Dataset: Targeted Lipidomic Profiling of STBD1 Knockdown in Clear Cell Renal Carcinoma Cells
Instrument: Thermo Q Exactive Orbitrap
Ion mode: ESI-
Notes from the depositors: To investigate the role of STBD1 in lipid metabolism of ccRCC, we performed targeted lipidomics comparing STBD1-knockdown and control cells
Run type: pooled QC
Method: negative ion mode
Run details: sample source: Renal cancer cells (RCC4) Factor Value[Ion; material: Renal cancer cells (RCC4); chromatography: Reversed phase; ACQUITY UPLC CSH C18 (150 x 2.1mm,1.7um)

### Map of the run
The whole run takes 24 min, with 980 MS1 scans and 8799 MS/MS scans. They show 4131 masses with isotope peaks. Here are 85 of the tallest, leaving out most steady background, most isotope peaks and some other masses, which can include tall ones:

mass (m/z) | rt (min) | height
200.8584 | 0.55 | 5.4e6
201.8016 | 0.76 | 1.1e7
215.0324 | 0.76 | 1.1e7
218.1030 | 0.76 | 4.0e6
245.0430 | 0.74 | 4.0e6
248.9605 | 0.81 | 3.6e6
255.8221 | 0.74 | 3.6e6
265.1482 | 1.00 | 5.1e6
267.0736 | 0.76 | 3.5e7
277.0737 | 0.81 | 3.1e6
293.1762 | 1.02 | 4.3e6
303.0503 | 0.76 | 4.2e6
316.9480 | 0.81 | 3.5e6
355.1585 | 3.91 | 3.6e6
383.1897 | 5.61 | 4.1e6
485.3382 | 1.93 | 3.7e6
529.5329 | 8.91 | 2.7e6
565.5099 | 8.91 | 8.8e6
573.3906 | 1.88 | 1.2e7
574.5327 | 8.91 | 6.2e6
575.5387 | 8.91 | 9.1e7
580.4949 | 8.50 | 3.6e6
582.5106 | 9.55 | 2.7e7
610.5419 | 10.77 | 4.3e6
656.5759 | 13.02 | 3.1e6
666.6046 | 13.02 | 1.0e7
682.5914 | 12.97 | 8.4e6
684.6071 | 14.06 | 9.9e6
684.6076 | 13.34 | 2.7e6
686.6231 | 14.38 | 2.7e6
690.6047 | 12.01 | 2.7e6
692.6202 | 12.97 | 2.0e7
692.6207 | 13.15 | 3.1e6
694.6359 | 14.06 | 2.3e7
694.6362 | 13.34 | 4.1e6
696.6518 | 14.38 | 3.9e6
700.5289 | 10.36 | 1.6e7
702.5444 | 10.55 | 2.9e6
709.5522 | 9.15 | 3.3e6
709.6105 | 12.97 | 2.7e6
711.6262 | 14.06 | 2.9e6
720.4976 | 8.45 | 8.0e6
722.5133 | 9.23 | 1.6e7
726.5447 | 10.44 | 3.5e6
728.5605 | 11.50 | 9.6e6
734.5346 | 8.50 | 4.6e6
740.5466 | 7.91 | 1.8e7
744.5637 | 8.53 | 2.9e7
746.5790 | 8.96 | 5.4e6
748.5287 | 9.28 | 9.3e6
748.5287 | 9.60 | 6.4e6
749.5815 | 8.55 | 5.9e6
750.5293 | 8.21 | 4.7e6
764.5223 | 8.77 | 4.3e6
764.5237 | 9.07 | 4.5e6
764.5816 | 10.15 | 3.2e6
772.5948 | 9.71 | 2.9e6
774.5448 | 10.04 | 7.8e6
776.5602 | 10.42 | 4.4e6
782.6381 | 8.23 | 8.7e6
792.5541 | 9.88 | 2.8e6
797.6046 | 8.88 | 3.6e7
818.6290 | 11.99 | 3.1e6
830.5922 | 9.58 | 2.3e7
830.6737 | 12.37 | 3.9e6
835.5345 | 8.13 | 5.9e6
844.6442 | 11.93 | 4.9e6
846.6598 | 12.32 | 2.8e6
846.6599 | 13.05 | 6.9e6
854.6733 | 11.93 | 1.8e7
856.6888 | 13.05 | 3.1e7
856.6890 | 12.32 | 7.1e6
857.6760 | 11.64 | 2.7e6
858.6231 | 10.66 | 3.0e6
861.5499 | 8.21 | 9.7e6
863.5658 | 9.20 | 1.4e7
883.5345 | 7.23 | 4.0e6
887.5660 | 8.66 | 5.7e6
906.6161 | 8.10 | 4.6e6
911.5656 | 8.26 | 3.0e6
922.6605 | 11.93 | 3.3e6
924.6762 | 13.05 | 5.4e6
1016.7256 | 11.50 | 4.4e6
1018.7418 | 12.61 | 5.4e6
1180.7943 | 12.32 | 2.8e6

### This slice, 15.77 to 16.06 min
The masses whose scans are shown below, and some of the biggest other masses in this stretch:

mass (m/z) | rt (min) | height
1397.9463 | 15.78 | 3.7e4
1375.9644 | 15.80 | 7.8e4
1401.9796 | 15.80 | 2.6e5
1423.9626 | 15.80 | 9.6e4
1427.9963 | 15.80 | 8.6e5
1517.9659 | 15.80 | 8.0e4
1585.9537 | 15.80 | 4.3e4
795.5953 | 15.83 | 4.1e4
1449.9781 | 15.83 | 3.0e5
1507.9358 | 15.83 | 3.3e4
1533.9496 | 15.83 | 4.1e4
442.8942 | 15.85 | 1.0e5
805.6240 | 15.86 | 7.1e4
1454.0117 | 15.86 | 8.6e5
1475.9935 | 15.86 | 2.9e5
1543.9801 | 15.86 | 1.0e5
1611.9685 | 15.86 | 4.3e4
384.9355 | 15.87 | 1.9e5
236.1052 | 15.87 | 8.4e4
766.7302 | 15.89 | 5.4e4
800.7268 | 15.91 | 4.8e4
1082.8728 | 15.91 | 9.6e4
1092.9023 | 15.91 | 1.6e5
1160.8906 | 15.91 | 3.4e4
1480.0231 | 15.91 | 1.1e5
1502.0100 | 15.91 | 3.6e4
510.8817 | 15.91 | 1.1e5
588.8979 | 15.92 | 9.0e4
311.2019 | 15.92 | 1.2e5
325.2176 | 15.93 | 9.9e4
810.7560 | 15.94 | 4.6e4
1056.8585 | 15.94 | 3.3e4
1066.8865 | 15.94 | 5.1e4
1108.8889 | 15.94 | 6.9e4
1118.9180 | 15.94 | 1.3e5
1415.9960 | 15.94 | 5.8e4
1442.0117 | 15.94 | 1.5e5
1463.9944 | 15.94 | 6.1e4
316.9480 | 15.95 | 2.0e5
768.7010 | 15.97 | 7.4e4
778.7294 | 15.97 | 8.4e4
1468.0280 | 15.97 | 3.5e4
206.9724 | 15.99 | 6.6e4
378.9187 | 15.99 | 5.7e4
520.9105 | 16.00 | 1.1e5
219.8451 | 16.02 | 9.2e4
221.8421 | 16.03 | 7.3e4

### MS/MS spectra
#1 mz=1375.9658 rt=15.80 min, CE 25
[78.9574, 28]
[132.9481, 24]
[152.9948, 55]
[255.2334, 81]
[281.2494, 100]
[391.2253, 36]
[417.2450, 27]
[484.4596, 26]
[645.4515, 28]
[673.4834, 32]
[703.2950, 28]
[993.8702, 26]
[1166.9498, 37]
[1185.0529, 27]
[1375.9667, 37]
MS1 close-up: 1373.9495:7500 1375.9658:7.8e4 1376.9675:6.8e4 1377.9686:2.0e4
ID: Likely formula C75H142O17P2 ([M-H]-, ion C75H141O17P2-). Likely class: Glycerophospholipids.
Ranked candidates for C75H142O17P2 [M-H]-: 0.13 CCCCCCCCC=CCCCCCCCC(=O)OC(COC(=O)CCCCCCCCCCCCCCC)COP(=O)(O)OCC(O)COP(=O)(O)OCC(COC(=O)CCCCCCCCCCCCCC)OC(=O)CCCCCCCC1CC1CCCCCC | 0.04 CCCCCCCCCCCCCCCC(=O)OCC(COP(=O)(O)OCC(O)COP(=O)(O)OCC(COCCCCCCCC=CCCCCCCC=O)OCCCCCCCCCC=CCCCCCCC=O)OC(=O)CCCCCCCCCCCCCCC | 0.83 not listed

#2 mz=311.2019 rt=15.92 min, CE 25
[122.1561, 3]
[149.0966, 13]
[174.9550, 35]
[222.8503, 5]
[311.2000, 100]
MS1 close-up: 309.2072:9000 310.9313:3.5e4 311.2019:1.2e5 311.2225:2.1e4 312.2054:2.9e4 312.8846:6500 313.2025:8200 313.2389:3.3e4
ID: Likely formula C21H28O2 ([M-H]-, ion C21H27O2-).

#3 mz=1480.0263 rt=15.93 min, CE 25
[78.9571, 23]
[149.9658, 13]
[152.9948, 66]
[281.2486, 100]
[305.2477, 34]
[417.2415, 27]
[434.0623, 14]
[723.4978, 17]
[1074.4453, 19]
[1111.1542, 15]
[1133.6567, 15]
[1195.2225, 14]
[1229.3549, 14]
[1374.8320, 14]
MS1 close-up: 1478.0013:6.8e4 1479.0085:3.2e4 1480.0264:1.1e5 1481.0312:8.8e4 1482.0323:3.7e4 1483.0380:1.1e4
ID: Ion formula probably C83H149O17P2-. This scan alone may not settle the call.

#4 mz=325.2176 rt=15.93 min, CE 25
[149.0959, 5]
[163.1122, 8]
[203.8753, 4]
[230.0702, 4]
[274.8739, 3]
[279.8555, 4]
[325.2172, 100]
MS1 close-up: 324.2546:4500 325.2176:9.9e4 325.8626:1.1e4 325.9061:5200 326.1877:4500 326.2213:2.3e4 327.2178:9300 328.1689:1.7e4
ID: Ion formula probably C22H29O2-.

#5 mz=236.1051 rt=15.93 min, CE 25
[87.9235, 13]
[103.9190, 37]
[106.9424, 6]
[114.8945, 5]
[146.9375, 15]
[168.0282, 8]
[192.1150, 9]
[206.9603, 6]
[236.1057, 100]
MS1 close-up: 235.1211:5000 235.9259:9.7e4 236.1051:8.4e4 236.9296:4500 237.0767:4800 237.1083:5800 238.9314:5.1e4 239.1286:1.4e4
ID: Reads as inorganic or metal-containing ion. The spectrum may be mixed.

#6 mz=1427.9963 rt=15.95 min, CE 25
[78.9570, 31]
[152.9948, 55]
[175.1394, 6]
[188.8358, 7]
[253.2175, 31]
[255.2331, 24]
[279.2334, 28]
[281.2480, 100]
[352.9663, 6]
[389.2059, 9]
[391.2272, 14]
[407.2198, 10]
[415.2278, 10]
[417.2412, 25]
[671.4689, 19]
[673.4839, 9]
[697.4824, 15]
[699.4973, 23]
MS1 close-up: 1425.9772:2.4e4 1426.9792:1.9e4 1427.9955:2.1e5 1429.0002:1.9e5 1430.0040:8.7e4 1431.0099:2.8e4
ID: A weak lead: CL 70:4, C79H146O17P2, [M-H]-. This scan alone may not settle the call.

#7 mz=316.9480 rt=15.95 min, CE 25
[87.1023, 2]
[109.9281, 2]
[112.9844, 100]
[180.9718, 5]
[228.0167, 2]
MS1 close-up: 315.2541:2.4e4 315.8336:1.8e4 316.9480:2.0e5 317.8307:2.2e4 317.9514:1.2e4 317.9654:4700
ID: Reads as inorganic or metal-containing ion.

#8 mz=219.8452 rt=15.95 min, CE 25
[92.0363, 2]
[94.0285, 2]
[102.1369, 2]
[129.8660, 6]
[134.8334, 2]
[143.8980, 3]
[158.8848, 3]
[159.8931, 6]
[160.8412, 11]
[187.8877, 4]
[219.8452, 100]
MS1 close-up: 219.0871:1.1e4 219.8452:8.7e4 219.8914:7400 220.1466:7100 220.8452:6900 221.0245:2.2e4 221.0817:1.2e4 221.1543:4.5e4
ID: Reads as inorganic or metal-containing ion.

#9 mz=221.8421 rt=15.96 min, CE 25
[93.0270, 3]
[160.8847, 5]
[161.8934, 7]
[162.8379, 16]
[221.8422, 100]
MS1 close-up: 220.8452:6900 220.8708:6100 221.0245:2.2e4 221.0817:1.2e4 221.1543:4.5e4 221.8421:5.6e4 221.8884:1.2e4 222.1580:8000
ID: Reads as inorganic or metal-containing ion.

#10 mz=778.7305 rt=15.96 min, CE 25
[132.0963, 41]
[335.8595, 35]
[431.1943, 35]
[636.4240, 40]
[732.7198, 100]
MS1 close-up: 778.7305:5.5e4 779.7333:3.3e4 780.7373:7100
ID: Ion formula C49H96NO5-; adduct and structure open. This scan alone may not settle the call. Much of the strong signal is not assigned to this ion.

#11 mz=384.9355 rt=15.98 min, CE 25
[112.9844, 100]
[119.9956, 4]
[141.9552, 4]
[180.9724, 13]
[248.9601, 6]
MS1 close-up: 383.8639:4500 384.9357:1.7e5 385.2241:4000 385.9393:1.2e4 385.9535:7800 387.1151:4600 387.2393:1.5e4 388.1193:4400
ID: Reads as salt cluster ion (C6O6F9Na2-).

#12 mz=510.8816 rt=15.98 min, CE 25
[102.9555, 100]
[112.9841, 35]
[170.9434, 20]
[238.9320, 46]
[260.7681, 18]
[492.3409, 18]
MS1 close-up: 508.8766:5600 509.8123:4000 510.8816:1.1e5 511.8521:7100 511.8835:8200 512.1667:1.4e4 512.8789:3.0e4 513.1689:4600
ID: Reads as inorganic or metal-containing ion.

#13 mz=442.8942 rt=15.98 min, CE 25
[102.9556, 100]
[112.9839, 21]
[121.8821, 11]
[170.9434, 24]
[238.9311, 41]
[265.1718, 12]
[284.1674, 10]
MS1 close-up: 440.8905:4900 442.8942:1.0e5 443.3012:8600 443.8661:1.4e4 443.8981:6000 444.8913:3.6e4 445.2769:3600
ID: Reads as inorganic or metal-containing ion.

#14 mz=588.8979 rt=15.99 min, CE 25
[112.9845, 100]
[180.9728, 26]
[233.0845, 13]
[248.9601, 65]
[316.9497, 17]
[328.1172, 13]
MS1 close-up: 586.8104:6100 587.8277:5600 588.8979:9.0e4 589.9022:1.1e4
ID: Reads as inorganic or metal-containing ion.

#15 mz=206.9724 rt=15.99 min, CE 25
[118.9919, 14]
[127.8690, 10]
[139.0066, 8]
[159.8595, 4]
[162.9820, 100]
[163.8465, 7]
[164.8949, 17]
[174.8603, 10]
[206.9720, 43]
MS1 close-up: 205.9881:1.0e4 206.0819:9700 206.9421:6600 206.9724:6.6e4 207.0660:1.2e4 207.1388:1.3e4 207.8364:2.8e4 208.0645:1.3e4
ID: Reads as inorganic or metal-containing ion.

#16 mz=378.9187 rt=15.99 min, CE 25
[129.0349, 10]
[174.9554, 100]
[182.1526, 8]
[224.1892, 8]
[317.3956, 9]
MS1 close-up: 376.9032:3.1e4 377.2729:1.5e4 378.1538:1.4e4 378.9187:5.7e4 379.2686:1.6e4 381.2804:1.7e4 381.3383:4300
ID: Reads as inorganic or metal-containing ion. This scan alone may not settle the call.

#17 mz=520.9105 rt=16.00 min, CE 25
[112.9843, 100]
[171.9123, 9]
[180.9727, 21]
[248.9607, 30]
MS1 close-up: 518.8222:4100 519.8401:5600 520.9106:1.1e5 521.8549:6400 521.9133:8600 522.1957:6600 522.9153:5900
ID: Reads as inorganic or metal-containing ion.

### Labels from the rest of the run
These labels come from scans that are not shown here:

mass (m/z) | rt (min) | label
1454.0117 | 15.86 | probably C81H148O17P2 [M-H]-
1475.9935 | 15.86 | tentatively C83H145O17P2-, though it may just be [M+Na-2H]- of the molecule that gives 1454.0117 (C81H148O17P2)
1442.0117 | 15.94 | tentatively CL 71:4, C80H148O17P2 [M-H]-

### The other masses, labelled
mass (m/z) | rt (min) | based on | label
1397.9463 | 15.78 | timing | probably [M+Na-2H]- of the molecule that gives 1375.9644 (C75H142O17P2)
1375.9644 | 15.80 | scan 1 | probably C75H142O17P2 [M-H]-
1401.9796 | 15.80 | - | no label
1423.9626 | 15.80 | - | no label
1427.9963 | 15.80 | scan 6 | tentatively CL 70:4, C79H146O17P2 [M-H]-
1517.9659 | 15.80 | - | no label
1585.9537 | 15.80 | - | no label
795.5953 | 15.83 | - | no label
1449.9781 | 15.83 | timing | probably [M+Na-2H]- of the molecule that gives 1427.9963 (tentatively CL 70:4)
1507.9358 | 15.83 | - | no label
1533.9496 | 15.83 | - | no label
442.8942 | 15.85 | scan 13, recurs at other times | probably an inorganic or metal-containing ion (perhaps background, or a peak's tail)
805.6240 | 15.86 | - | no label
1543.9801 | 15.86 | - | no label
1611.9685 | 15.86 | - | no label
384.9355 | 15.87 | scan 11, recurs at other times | probably a salt cluster ion (perhaps background, or a peak's tail)
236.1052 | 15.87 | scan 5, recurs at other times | probably an inorganic or metal-containing ion (perhaps background, or a peak's tail)
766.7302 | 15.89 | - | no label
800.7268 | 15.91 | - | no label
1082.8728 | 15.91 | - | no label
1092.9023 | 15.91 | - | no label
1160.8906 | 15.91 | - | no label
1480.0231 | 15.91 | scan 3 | tentatively C83H149O17P2-
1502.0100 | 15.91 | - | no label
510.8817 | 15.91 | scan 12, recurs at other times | probably an inorganic or metal-containing ion (perhaps background, or a peak's tail)
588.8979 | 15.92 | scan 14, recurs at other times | probably an inorganic or metal-containing ion (perhaps background, or a peak's tail)
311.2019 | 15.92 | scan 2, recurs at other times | probably C21H28O2 [M-H]- (perhaps background, or a peak's tail)
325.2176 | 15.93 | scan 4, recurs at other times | tentatively C22H29O2- (perhaps background, or a peak's tail)
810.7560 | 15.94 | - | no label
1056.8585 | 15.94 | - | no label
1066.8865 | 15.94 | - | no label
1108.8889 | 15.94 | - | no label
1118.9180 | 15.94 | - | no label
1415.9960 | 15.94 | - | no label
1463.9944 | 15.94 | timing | probably [M+Na-2H]- of the molecule that gives 1442.0117 (tentatively CL 71:4)
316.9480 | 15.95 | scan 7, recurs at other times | probably an inorganic or metal-containing ion (perhaps background, or a peak's tail)
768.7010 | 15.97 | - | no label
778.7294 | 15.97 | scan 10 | probably C49H96NO5- (the spectrum may be mixed)
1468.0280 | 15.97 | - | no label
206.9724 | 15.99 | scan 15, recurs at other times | probably an inorganic or metal-containing ion (perhaps background, or a peak's tail)
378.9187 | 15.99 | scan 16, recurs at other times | probably an inorganic or metal-containing ion (perhaps background, or a peak's tail)
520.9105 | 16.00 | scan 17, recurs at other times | probably an inorganic or metal-containing ion (perhaps background, or a peak's tail)
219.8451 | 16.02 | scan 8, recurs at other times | probably an inorganic or metal-containing ion (perhaps background, or a peak's tail)
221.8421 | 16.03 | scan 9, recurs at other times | probably an inorganic or metal-containing ion (perhaps background, or a peak's tail)

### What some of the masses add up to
- At 15.80 min, 2 masses probably come from one molecule, tentatively CL 70:4 (C79H146O17P2): 1427.9963 [M-H]- and 1449.9781 [M+Na-2H]-.
- At 15.80 min, 2 masses probably come from one molecule, C75H142O17P2: 1375.9644 [M-H]- and 1397.9463 [M+Na-2H]-.
- At 15.94 min, 2 masses probably come from one molecule, tentatively CL 71:4 (C80H148O17P2): 1442.0117 [M-H]- and 1463.9944 [M+Na-2H]-.